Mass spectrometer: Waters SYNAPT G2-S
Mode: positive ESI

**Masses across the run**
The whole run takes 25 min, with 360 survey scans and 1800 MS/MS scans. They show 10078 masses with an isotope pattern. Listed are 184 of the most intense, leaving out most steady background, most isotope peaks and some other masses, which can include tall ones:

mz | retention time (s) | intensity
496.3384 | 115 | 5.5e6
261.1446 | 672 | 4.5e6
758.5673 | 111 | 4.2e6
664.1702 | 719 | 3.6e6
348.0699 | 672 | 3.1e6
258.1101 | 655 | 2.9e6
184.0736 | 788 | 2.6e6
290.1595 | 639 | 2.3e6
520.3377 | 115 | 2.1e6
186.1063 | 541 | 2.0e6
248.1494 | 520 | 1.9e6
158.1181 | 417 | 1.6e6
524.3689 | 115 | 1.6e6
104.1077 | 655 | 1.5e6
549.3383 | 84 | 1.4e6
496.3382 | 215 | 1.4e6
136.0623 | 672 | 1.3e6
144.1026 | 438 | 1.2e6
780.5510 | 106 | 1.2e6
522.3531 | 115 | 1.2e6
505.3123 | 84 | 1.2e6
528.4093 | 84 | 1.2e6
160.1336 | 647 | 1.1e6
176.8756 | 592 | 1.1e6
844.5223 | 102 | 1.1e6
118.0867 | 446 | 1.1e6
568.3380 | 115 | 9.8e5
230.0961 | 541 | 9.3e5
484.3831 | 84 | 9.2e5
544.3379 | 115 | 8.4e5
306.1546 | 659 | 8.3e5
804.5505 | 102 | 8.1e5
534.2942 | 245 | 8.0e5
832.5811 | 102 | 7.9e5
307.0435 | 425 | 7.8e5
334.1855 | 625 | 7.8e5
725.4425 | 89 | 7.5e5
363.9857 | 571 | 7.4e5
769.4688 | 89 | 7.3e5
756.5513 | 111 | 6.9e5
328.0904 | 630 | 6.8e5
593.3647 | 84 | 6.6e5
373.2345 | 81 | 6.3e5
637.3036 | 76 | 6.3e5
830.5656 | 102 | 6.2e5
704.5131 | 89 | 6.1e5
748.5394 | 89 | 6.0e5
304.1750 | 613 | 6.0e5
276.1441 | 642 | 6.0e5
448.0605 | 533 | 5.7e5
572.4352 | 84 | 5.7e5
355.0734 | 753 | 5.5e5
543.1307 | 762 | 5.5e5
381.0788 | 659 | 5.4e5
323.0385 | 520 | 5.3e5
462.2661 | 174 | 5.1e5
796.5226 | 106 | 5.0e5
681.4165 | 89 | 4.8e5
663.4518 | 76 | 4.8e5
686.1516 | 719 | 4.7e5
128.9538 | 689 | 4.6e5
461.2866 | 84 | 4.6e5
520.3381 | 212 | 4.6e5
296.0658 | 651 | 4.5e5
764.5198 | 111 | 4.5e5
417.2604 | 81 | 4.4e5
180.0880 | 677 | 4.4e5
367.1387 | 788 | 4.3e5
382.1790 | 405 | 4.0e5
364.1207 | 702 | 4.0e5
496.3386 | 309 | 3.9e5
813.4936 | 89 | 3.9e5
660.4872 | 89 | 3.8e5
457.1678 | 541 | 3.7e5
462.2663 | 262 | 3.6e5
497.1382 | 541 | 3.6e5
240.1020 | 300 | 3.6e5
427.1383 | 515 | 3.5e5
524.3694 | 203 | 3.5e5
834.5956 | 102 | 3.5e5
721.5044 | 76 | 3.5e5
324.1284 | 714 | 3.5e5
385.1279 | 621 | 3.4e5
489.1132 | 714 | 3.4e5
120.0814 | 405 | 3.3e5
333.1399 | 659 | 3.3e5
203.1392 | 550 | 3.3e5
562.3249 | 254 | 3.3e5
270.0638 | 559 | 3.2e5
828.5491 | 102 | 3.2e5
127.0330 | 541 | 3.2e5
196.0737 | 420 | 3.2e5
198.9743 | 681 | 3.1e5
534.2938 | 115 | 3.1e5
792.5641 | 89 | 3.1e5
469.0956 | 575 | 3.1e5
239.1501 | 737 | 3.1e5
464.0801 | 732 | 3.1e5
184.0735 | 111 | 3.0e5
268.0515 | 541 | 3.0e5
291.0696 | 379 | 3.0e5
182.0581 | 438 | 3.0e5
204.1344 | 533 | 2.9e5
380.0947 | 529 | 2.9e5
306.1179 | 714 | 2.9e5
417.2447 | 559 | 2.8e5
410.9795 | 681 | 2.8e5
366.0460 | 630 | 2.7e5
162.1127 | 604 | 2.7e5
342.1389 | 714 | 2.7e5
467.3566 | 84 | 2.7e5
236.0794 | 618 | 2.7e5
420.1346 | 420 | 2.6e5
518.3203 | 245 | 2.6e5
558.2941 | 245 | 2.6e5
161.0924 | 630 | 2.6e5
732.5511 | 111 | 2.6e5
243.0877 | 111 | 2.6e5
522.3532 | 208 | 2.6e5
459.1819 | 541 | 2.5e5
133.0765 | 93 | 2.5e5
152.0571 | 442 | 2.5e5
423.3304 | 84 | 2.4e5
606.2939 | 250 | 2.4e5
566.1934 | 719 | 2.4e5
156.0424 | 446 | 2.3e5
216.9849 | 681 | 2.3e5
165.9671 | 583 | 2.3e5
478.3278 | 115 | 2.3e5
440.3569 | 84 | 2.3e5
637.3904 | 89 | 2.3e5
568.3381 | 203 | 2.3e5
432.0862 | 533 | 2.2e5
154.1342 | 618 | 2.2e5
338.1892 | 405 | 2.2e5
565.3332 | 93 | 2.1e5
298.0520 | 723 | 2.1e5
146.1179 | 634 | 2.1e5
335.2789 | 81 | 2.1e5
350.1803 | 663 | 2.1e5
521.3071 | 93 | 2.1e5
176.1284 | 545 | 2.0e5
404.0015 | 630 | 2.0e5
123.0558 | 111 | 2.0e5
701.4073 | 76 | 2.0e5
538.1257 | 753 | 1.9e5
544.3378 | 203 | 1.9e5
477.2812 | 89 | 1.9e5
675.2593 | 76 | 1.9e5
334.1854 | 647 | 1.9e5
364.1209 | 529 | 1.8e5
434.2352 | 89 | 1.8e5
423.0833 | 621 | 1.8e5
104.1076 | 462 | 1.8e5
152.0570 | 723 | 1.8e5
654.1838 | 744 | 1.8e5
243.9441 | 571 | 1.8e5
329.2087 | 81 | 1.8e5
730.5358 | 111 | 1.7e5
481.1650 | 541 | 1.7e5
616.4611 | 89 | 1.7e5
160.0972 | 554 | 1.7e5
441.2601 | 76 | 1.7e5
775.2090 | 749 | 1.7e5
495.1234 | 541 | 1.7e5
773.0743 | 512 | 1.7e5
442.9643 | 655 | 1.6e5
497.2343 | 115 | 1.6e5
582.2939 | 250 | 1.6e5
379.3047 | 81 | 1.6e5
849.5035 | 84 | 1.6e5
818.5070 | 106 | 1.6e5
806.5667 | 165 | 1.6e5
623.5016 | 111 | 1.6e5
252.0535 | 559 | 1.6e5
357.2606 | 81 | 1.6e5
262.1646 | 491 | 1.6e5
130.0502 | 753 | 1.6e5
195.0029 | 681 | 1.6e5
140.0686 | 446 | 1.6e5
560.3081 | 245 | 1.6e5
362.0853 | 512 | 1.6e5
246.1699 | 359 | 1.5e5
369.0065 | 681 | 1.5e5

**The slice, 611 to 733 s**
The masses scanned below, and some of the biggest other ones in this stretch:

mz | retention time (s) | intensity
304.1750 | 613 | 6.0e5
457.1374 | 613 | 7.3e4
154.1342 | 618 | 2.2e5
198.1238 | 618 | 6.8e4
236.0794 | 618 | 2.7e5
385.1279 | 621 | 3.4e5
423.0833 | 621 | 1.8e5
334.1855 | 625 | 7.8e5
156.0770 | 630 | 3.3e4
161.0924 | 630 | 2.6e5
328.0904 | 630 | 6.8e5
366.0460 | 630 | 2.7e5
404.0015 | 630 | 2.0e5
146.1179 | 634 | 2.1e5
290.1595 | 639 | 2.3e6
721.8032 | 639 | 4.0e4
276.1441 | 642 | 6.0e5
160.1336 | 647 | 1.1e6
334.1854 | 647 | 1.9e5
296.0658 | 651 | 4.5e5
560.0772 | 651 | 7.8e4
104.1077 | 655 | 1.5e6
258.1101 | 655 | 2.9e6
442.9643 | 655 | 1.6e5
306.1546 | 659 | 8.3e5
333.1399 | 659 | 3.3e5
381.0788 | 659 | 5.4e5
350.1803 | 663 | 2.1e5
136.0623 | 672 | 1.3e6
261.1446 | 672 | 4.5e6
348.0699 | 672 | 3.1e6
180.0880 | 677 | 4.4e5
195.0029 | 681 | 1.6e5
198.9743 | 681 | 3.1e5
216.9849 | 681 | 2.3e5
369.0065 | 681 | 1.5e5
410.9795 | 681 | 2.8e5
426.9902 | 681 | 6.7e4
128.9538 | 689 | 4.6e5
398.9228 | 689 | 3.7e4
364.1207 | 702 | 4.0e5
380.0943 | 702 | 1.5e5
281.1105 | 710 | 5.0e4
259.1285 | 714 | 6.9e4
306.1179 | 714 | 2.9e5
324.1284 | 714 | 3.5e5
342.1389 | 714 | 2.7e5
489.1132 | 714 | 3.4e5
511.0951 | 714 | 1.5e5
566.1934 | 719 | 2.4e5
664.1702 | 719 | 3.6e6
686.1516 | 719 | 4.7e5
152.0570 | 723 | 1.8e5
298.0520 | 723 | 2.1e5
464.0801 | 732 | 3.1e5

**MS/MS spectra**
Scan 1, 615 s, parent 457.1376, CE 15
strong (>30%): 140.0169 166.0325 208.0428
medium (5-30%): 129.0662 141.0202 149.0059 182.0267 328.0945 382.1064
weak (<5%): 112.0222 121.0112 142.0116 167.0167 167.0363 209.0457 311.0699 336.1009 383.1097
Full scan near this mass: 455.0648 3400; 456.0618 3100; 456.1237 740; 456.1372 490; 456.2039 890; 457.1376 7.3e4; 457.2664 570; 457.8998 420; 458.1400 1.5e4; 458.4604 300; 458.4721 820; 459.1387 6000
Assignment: Ion C18H25N4O8S+, likely [M+H]+ of C18H24N4O8S; structure open. Class: Carboxylic acids and derivatives.
Fragment ions: 382.1064: C16H20N3O6S+ loss of C2H5NO2; 328.0945: C16H14N3O5+; 311.0699: C13H15N2O5S+; 208.0428: C10H10NO2S+; 182.0267: C8H8NO2S+; 166.0325: C8H8NOS+; 149.0059: C8H5OS+; 140.0169: C6H6NOS+; 129.0662: C5H9N2O2+; 121.0112: C7H5S+
Possible structures for C18H24N4O8S [M+H]+ (probability): 0.52 acetaminophen glutathione conjugate, CC(=O)Nc1ccc(O)c(SCC(NC(=O)CCC(N)C(=O)O)C(=O)NCC(=O)O)c1; 0.48 not listed

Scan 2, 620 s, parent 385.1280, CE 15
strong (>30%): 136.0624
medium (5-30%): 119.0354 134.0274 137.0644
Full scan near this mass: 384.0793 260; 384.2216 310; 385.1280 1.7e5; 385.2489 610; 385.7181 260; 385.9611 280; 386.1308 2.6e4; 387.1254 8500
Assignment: S-adenosylhomocysteine, Nc1ncnc2c1ncn2C1OC(CSCCC(N)C(=O)O)C(O)C1O or a close isomer (C14H20N6O5S, [M+H]+). Class: 5'-deoxyribonucleosides.
Fragment ions: 136.0624: C5H6N5+; 134.0274: C4H8NO2S+; 119.0354: C5H3N4+
Possible structures for C14H20N6O5S [M+H]+ (probability): 0.40 S-adenosylhomocysteine, Nc1ncnc2c1ncn2C1OC(CSCCC(N)C(=O)O)C(O)C1O; 0.60 not listed

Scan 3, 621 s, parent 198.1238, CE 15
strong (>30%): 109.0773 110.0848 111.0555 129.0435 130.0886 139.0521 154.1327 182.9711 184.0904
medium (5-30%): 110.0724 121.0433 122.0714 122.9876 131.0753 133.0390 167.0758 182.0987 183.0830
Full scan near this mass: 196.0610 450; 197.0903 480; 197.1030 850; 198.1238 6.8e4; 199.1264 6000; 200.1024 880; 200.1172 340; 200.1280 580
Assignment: Neutral losses: C3H9N to 139.0521. Small ions: 122.0714 C6H8N3+, 111.0555 C5H7N2O+. No confident formula. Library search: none.

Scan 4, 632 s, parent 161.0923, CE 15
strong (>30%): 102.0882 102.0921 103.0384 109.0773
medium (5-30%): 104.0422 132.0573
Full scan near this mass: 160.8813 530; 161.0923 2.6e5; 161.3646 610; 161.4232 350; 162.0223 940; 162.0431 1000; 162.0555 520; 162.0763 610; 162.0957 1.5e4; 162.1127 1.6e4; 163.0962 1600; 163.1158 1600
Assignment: Best ion formula, uncertain: C6H13N2O3+. This scan alone may not settle the call.
Fragment ions: 103.0384: C4H7O3+ loss of C2H6N2; 102.0921: C5H12NO+ loss of CHNO2
Possible structures for C6H12N2O3 [M+H]+ (probability): 0.07 3-[formyl(methyl)amino]propylcarbamic acid, CN(C=O)CCCNC(=O)O; 0.03 5-(carbamoylamino)pentanoic acid, NC(=O)NCCCCC(=O)O; 0.90 not listed

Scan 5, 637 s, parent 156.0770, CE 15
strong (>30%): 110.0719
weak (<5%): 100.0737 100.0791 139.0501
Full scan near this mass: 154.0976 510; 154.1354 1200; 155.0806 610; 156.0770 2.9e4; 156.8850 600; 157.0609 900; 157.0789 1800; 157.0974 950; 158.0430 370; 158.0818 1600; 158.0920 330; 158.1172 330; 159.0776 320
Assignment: C6H9N3O2, seen as [M+H]+; assigned to histidine, NC(Cc1c[nH]cn1)C(=O)O. Class: Carboxylic acids and derivatives.
Fragment ions: 110.0719: C5H8N3+ histidine immonium
Possible structures for C6H9N3O2 [M+H]+ (probability): 0.90 histidine, NC(Cc1c[nH]cn1)C(=O)O; 0.10 not listed

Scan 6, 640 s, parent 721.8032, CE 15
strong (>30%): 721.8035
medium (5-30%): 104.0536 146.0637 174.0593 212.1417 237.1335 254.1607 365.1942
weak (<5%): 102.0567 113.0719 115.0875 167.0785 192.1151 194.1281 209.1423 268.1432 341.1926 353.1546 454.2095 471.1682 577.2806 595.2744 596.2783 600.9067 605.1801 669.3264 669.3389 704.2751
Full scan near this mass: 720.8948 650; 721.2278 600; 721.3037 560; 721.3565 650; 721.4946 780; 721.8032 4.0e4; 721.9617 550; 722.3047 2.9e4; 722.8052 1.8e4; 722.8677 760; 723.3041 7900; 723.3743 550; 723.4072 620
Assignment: Small ions: 115.0875 C5H11N2O+, 113.0719 C5H9N2O+. No confident formula. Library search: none. The spectrum may be mixed.

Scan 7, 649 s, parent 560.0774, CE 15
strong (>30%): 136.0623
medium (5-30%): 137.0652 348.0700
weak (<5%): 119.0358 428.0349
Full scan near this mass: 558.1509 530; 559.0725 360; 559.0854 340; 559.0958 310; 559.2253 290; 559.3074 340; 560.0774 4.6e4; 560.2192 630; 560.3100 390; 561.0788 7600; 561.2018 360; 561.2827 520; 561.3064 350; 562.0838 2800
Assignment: Adenosine 5'-diphosphoribose, Nc1ncnc2c1ncn2C1OC(COP(=O)(O)OP(=O)(O)OCC(O)C(O)C(O)C=O)C(O)C1O or a close isomer (C15H23N5O14P2, [M+H]+). Class: Purine nucleotides.
Fragment ions: 136.0623: C5H6N5+
Possible structures for C15H23N5O14P2 [M+H]+ (probability): 0.13 Adenosine 5'-diphosphoribose, Nc1ncnc2c1ncn2C1OC(COP(=O)(O)OP(=O)(O)OCC2OC(O)C(O)C2O)C(O)C1O; 0.87 not listed

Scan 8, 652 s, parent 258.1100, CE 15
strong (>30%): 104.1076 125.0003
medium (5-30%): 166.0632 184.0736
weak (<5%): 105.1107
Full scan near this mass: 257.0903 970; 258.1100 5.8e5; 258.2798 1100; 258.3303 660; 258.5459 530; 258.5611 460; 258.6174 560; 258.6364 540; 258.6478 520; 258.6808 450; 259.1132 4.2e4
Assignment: The ion is C8H21NO6P+. Class: Glycerophospholipids.
Fragment ions: 184.0736: C5H15NO4P+ loss of C3H6O2; 166.0632: C5H13NO3P+ loss of C3H8O3; 125.0003: C2H6O4P+; 104.1076: C5H14NO+

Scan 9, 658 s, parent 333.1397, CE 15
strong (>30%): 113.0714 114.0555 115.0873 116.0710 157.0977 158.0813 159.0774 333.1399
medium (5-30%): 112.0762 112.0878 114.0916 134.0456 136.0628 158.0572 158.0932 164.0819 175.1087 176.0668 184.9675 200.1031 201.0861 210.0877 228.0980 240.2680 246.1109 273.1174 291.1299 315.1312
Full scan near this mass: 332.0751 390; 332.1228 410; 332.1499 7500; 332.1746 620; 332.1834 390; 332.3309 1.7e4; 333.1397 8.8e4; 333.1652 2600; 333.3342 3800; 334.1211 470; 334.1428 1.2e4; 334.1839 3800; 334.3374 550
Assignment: Ion C12H21N4O7+, likely [M+H]+ of C12H20N4O7; structure open. Class: Carboxylic acids and derivatives.
Fragment ions: 333.1399: C12H21N4O7+ (precursor); 315.1312: C12H19N4O6+ loss of H2O; 291.1299: C10H19N4O6+ loss of C2H2O; 228.0980: C9H14N3O4+; 210.0877: C9H12N3O3+; 200.1031: C8H14N3O3+; 176.0668: C5H10N3O4+; 175.1087: C7H15N2O3+; 164.0819: C8H10N3O+; 159.0774: C6H11N2O3+; 158.0932: C6H12N3O2+; 158.0813: C7H12NO3+; 158.0572: C5H8N3O3+; 157.0977: C7H13N2O2+; 134.0456: C4H8NO4+; 116.0710: C5H10NO2+; 115.0873: C5H11N2O+; 114.0916: C6H12NO+; 114.0555: C5H8NO2+; 113.0714: C5H9N2O+; 112.0878: C5H10N3+; 112.0762: C6H10NO+
Possible structures for C12H20N4O7 [M+H]+ (probability): 0.22 CC(=O)NC(CCCNC(=N)NC(CC(=O)O)C(=O)O)C(=O)O (in silico); 0.78 not listed

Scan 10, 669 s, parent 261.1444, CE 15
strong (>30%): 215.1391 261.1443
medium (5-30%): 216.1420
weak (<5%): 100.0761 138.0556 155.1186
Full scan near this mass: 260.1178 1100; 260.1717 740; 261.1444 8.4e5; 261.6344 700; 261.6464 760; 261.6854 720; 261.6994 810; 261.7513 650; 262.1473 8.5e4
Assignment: Ion C11H21N2O5+, likely [M+H]+ of C11H20N2O5; structure open. Class: Carboxylic acids and derivatives.
Fragment ions: 261.1443: C11H21N2O5+ (precursor); 215.1391: C10H19N2O3+ loss of CH2O2; 100.0761: C5H10NO+

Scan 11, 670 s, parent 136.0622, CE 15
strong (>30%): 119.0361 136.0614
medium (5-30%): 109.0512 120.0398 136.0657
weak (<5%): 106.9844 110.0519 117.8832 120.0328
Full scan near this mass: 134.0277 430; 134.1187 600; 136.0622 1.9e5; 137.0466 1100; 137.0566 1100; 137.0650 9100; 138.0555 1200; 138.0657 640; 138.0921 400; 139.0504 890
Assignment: The ion is C5H6N5+. Possibly formed in the source.
Fragment ions: 136.0614: C5H6N5+ (precursor); 119.0361: C5H3N4+ loss of NH3; 109.0512: C4H5N4+ loss of HCN

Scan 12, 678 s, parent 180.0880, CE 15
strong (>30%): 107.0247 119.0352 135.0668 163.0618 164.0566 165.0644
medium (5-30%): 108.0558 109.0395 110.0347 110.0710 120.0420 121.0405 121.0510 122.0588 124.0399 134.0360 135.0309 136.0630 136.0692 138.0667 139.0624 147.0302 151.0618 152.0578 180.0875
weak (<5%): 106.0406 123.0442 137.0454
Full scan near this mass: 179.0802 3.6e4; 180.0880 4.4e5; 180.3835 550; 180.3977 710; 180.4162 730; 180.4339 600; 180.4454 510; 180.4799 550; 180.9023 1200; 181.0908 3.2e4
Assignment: Ion C7H10N5O+, likely [M+H]+ of C7H9N5O; structure open.
Fragment ions: 180.0875: C7H10N5O+ (precursor); 165.0644: C6H7N5O+•; 164.0566: C6H6N5O+ loss of CH4; 163.0618: C7H7N4O+ loss of NH3; 152.0578: C5H6N5O+ loss of C2H4; 151.0618: C6H7N4O+ loss of CH3N; 139.0624: C5H7N4O+ loss of C2H3N; 138.0667: C6H8N3O+ loss of CH2N2; 137.0454: C5H5N4O+ loss of C2H5N; 136.0630: C5H6N5+ loss of C2H4O; 135.0668: C6H7N4+ loss of CH3NO; 135.0309: C5H3N4O+ loss of C2H7N; 134.0360: C6H4N3O+ loss of CH6N2; 121.0510: C5H5N4+ loss of C2H5NO; 119.0352: C5H3N4+ loss of C2H7NO; 110.0710: C5H8N3+ loss of C2H2N2O; 110.0347: C4H4N3O+ loss of C3H6N2; 109.0395: C5H5N2O+ loss of C2H5N3; 108.0558: C5H6N3+ loss of C2H4N2O; 107.0247: C5H3N2O+ loss of C2H7N3; 106.0406: C5H4N3+ loss of C2H6N2O

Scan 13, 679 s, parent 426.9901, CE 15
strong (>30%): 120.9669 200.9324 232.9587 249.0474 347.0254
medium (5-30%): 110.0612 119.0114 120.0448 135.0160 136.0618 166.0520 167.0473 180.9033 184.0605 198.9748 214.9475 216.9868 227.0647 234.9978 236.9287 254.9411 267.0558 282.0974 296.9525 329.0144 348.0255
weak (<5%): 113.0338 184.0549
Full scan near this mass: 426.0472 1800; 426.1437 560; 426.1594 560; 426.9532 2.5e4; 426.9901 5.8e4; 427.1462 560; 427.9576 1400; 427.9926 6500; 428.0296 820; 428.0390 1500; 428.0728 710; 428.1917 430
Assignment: [M+Na]+ of C9H14N2O12P2. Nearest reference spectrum Uridine 5'-diphosphate, O=c1nc(O)ccn1C1OC(COP(=O)(O)OP(=O)(O)O)C(O)C1O; the fit is partial, so an isomer is as likely. (Nucleosides, nucleotides, and analogues > Pyrimidine nucleotides).
Fragment ions: 347.0254: C9H13N2NaO9P+ loss of HPO3; 329.0144: C9H11N2NaO8P+ loss of H3PO4; 227.0647: C7H12N2NaO5+; 198.9748: C2H4N2O7P+; 184.0605: C8H10NO4+; 135.0160: C4H4N2NaO2+; 119.0114: C5H4NaO2+

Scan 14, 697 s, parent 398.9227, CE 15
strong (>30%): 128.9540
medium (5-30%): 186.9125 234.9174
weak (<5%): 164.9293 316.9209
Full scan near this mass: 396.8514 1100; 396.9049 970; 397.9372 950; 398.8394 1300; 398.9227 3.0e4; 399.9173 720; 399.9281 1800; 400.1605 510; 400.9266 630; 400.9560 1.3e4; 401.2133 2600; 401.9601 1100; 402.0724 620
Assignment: Reads as inorganic or metal-containing ion.

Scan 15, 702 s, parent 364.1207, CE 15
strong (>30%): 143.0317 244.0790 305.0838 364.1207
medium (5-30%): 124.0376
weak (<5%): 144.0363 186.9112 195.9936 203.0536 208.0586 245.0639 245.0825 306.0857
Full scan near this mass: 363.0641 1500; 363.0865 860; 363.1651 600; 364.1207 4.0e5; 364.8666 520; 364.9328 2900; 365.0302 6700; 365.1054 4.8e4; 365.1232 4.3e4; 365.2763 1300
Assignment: Ion C12H23NNaO10+, likely [M+Na]+ of C12H23NO10; structure open.
Fragment ions: 364.1207: C12H23NNaO10+ (precursor); 305.0838: C10H18NaO9+ loss of C2H5NO; 245.0639: C8H14NaO7+; 244.0790: C8H15NNaO6+; 143.0317: C4H8NaO4+; 124.0376: C4H7NNaO2+

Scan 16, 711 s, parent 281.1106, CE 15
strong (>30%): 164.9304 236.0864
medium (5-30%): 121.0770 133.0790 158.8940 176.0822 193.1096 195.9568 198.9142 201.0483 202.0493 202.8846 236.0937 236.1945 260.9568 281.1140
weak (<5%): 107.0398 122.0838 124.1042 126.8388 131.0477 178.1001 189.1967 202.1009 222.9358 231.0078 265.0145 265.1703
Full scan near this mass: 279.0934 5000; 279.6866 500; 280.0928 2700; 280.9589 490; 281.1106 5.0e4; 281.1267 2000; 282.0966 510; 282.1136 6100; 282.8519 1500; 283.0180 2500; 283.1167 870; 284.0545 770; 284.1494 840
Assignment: Best ion formula, uncertain: C11H18N2NaO5+. Another ion of the same compound would help confirm this. Some main peaks are unassigned, so the spectrum may be mixed.

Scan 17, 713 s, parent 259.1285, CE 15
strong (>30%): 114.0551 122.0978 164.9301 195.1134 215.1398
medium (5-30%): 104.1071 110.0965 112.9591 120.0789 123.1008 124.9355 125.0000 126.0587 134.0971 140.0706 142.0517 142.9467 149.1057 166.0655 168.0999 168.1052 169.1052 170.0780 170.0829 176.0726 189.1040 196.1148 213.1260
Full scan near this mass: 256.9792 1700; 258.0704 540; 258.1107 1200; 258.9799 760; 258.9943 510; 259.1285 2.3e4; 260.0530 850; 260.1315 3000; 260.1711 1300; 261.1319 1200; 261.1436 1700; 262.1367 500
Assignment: The ion is C11H19N2O5+. This scan alone may not settle the call.

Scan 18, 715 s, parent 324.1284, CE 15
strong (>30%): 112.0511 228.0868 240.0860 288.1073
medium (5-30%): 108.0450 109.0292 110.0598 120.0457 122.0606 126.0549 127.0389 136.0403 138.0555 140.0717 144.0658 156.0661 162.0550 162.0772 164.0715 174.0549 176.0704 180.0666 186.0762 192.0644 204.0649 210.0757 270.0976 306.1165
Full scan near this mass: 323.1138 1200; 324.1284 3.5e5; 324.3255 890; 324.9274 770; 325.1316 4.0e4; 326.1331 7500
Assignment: The ion is C12H22NO9+.
Fragment ions: 288.1073: C12H18NO7+ loss of 2 H2O; 270.0976: C12H16NO6+ loss of 3 H2O; 228.0868: C10H14NO5+; 210.0757: C10H12NO4+; 186.0762: C8H12NO4+; 180.0666: C9H10NO3+; 176.0704: C10H10NO2+; 174.0549: C10H8NO2+; 164.0715: C9H10NO2+; 162.0772: C6H12NO4+; 162.0550: C9H8NO2+; 156.0661: C7H10NO3+; 144.0658: C6H10NO3+; 140.0717: C7H10NO2+; 138.0555: C7H8NO2+; 136.0403: C7H6NO2+; 127.0389: C6H7O3+; 126.0549: C6H8NO2+; 122.0606: C7H8NO+; 120.0457: C7H6NO+; 110.0598: C6H8NO+; 109.0292: C6H5O2+; 108.0450: C6H6NO+

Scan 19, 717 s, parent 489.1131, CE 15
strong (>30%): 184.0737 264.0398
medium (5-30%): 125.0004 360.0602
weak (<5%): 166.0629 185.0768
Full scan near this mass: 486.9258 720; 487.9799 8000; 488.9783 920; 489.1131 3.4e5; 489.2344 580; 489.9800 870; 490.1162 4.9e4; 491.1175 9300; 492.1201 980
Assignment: Level 2: Citicoline | C14H26N4O11P2 | [M+H]+ | C[N+](C)(C)CCOP(=O)([O-])OP(=O)(O)OCC1OC(n2ccc(N)nc2=O)C(O)C1O. Belongs to Pyrimidine nucleotides.
Fragment ions: 184.0737: C5H15NO4P+ phosphocholine head group; 166.0629: C5H13NO3P+ (piece *P(=O)([O-])OCC[N+](C)(C)C); 125.0004: C2H6O4P+

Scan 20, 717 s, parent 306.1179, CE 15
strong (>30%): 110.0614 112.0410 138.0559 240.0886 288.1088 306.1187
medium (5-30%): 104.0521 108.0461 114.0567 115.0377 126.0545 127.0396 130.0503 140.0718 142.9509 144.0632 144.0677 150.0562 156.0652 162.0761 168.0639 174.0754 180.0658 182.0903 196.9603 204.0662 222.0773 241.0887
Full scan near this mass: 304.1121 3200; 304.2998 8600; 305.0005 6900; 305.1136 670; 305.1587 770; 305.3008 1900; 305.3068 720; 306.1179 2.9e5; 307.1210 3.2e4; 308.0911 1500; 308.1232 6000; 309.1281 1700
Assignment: The ion is C12H20NO8+.

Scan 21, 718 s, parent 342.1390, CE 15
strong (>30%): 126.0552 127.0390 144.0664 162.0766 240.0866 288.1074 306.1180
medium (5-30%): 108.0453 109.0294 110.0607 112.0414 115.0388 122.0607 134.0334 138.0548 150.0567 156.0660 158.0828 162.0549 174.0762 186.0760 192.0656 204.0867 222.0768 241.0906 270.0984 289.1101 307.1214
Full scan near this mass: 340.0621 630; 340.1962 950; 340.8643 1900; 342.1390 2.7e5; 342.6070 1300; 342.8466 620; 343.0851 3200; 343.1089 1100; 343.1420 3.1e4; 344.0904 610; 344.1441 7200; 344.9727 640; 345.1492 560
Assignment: Ion C12H24NO10+, likely [M+H]+ of C12H23NO10; structure open.
Fragment ions: 306.1180: C12H20NO8+ loss of 2 H2O; 288.1074: C12H18NO7+ loss of 3 H2O; 270.0984: C12H16NO6+; 240.0866: C11H14NO5+; 222.0768: C11H12NO4+; 204.0867: C8H14NO5+; 192.0656: C10H10NO3+; 186.0760: C8H12NO4+; 174.0762: C7H12NO4+; 162.0766: C6H12NO4+; 162.0549: C9H8NO2+; 156.0660: C7H10NO3+; 144.0664: C6H10NO3+; 138.0548: C7H8NO2+; 127.0390: C6H7O3+; 126.0552: C6H8NO2+; 122.0607: C7H8NO+; 115.0388: C5H7O3+; 110.0607: C6H8NO+; 109.0294: C6H5O2+; 108.0453: C6H6NO+
Possible structures for C12H23NO10 [M+H]+ (probability): 0.10 O=C(CNC1C(O)OC(CO)C(O)C1O)C(O)C(O)C(O)CO; 0.06 O=CC(NCC(=O)C(O)C(O)C(O)CO)C(O)C(O)C(O)CO (in silico); 0.84 not listed

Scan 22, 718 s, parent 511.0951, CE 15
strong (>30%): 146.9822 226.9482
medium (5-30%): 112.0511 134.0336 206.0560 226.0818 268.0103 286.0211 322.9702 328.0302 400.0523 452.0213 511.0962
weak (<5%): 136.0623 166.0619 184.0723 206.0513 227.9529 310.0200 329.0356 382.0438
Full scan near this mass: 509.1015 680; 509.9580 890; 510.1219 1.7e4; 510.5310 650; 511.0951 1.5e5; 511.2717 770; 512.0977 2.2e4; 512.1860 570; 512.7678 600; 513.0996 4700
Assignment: Appears at about the same time as scan 19, and together they fit one molecule, C14H26N4O11P2, as [M+H]+ there and [M+Na]+ here. Tentative: Citicoline (C14H26N4O11P2, [M+Na]+), C[N+](C)(C)CCOP(=O)([O-])OP(=O)(O)OCC1OC(n2ccc(N)nc2=O)C(O)C1O, or a close isomer.
Fragment ions: 511.0962: C14H26N4NaO11P2+ (precursor); 322.9702: C7H10NaO9P2+; 146.9822: C2H5NaO4P+; 112.0511: C4H6N3O+

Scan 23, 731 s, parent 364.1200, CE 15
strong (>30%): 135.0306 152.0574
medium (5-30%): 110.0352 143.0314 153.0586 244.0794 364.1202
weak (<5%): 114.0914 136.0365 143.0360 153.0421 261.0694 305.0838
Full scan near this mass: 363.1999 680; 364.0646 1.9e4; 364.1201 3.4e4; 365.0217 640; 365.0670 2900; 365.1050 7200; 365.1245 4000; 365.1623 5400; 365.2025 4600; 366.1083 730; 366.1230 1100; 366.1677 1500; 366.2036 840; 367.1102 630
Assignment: The ion is C12H23NNaO10+. This scan alone may not settle the call. Some main peaks are unassigned, so the spectrum may be mixed.

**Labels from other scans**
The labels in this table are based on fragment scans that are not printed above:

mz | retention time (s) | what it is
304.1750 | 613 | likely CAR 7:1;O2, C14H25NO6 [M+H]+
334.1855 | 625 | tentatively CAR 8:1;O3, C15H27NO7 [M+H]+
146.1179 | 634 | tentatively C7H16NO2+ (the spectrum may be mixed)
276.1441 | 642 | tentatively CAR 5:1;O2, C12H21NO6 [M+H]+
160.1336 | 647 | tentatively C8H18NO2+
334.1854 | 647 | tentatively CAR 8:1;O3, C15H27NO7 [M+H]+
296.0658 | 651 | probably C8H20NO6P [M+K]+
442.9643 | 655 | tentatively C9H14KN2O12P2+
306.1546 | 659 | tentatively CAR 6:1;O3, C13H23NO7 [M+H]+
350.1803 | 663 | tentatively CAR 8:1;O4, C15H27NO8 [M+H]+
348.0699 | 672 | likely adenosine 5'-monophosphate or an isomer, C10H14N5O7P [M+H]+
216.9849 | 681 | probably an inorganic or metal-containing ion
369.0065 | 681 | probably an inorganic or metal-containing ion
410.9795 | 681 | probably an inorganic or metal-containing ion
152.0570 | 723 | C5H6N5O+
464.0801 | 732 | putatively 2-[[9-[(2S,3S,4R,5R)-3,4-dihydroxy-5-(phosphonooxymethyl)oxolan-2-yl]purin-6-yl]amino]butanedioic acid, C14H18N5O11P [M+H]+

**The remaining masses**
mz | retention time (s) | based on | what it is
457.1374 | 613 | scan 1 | probably C18H24N4O8S [M+H]+
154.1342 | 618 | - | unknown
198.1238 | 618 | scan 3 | unknown
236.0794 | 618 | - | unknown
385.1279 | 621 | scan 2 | S-adenosylhomocysteine or an isomer, C14H20N6O5S [M+H]+
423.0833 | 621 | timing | probably [M+K]+ of the molecule that gives 385.1279 (S-adenosylhomocysteine or an isomer)
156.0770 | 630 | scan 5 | histidine, C6H9N3O2 [M+H]+
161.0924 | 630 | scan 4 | tentatively C6H13N2O3+
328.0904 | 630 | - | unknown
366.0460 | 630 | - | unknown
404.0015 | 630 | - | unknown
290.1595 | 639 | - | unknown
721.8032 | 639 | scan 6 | unknown
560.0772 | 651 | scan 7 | Adenosine 5'-diphosphoribose or an isomer, C15H23N5O14P2 [M+H]+
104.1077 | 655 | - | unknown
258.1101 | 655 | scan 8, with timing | probably [M+H]+ of the molecule that gives 296.0658 (C8H20NO6P)
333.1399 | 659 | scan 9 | probably C12H20N4O7 [M+H]+
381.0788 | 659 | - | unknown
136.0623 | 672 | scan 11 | C5H6N5+
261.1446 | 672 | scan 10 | probably C11H20N2O5 [M+H]+
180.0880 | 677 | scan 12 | probably C7H9N5O [M+H]+
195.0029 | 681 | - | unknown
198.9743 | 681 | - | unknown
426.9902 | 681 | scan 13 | tentatively Uridine 5'-diphosphate or an isomer, C9H14N2O12P2 [M+Na]+
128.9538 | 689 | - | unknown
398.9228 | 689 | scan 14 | probably an inorganic or metal-containing ion
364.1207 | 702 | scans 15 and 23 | probably C12H23NO10 [M+Na]+
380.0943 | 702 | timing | probably [M+K]+ of the molecule that gives 364.1207 (C12H23NO10)
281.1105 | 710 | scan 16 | tentatively C11H18N2NaO5+ (the spectrum may be mixed)
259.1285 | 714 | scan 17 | probably C11H19N2O5+
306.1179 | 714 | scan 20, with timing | probably [M+H-2H2O]+ of the molecule that gives 342.1389 (C12H23NO10)
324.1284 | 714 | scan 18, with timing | probably [M+H-H2O]+ of the molecule that gives 342.1389 (C12H23NO10)
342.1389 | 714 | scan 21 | probably C12H23NO10 [M+H]+
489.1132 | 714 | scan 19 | putatively Citicoline, C14H26N4O11P2 [M+H]+
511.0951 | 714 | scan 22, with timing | probably [M+Na]+ of the molecule that gives 489.1132 (putatively Citicoline)
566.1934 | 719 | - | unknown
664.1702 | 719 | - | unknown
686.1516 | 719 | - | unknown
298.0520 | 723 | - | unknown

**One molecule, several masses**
- At 621 s, 2 masses probably come from one molecule, S-adenosylhomocysteine or an isomer (C14H20N6O5S): 385.1279 [M+H]+ and 423.0833 [M+K]+.
- At 651 s, 2 masses probably come from one molecule, C8H20NO6P: 296.0658 [M+K]+ and 258.1101 [M+H]+.
- At 702 s, 2 masses probably come from one molecule, C12H23NO10: 364.1207 [M+Na]+ and 380.0943 [M+K]+.
- At 714 s, 2 masses probably come from one molecule, putatively Citicoline (C14H26N4O11P2): 489.1132 [M+H]+ and 511.0951 [M+Na]+.
- At 714 s, 3 masses probably come from one molecule, C12H23NO10: 342.1389 [M+H]+, 324.1284 [M+H-H2O]+ and 306.1179 [M+H-2H2O]+.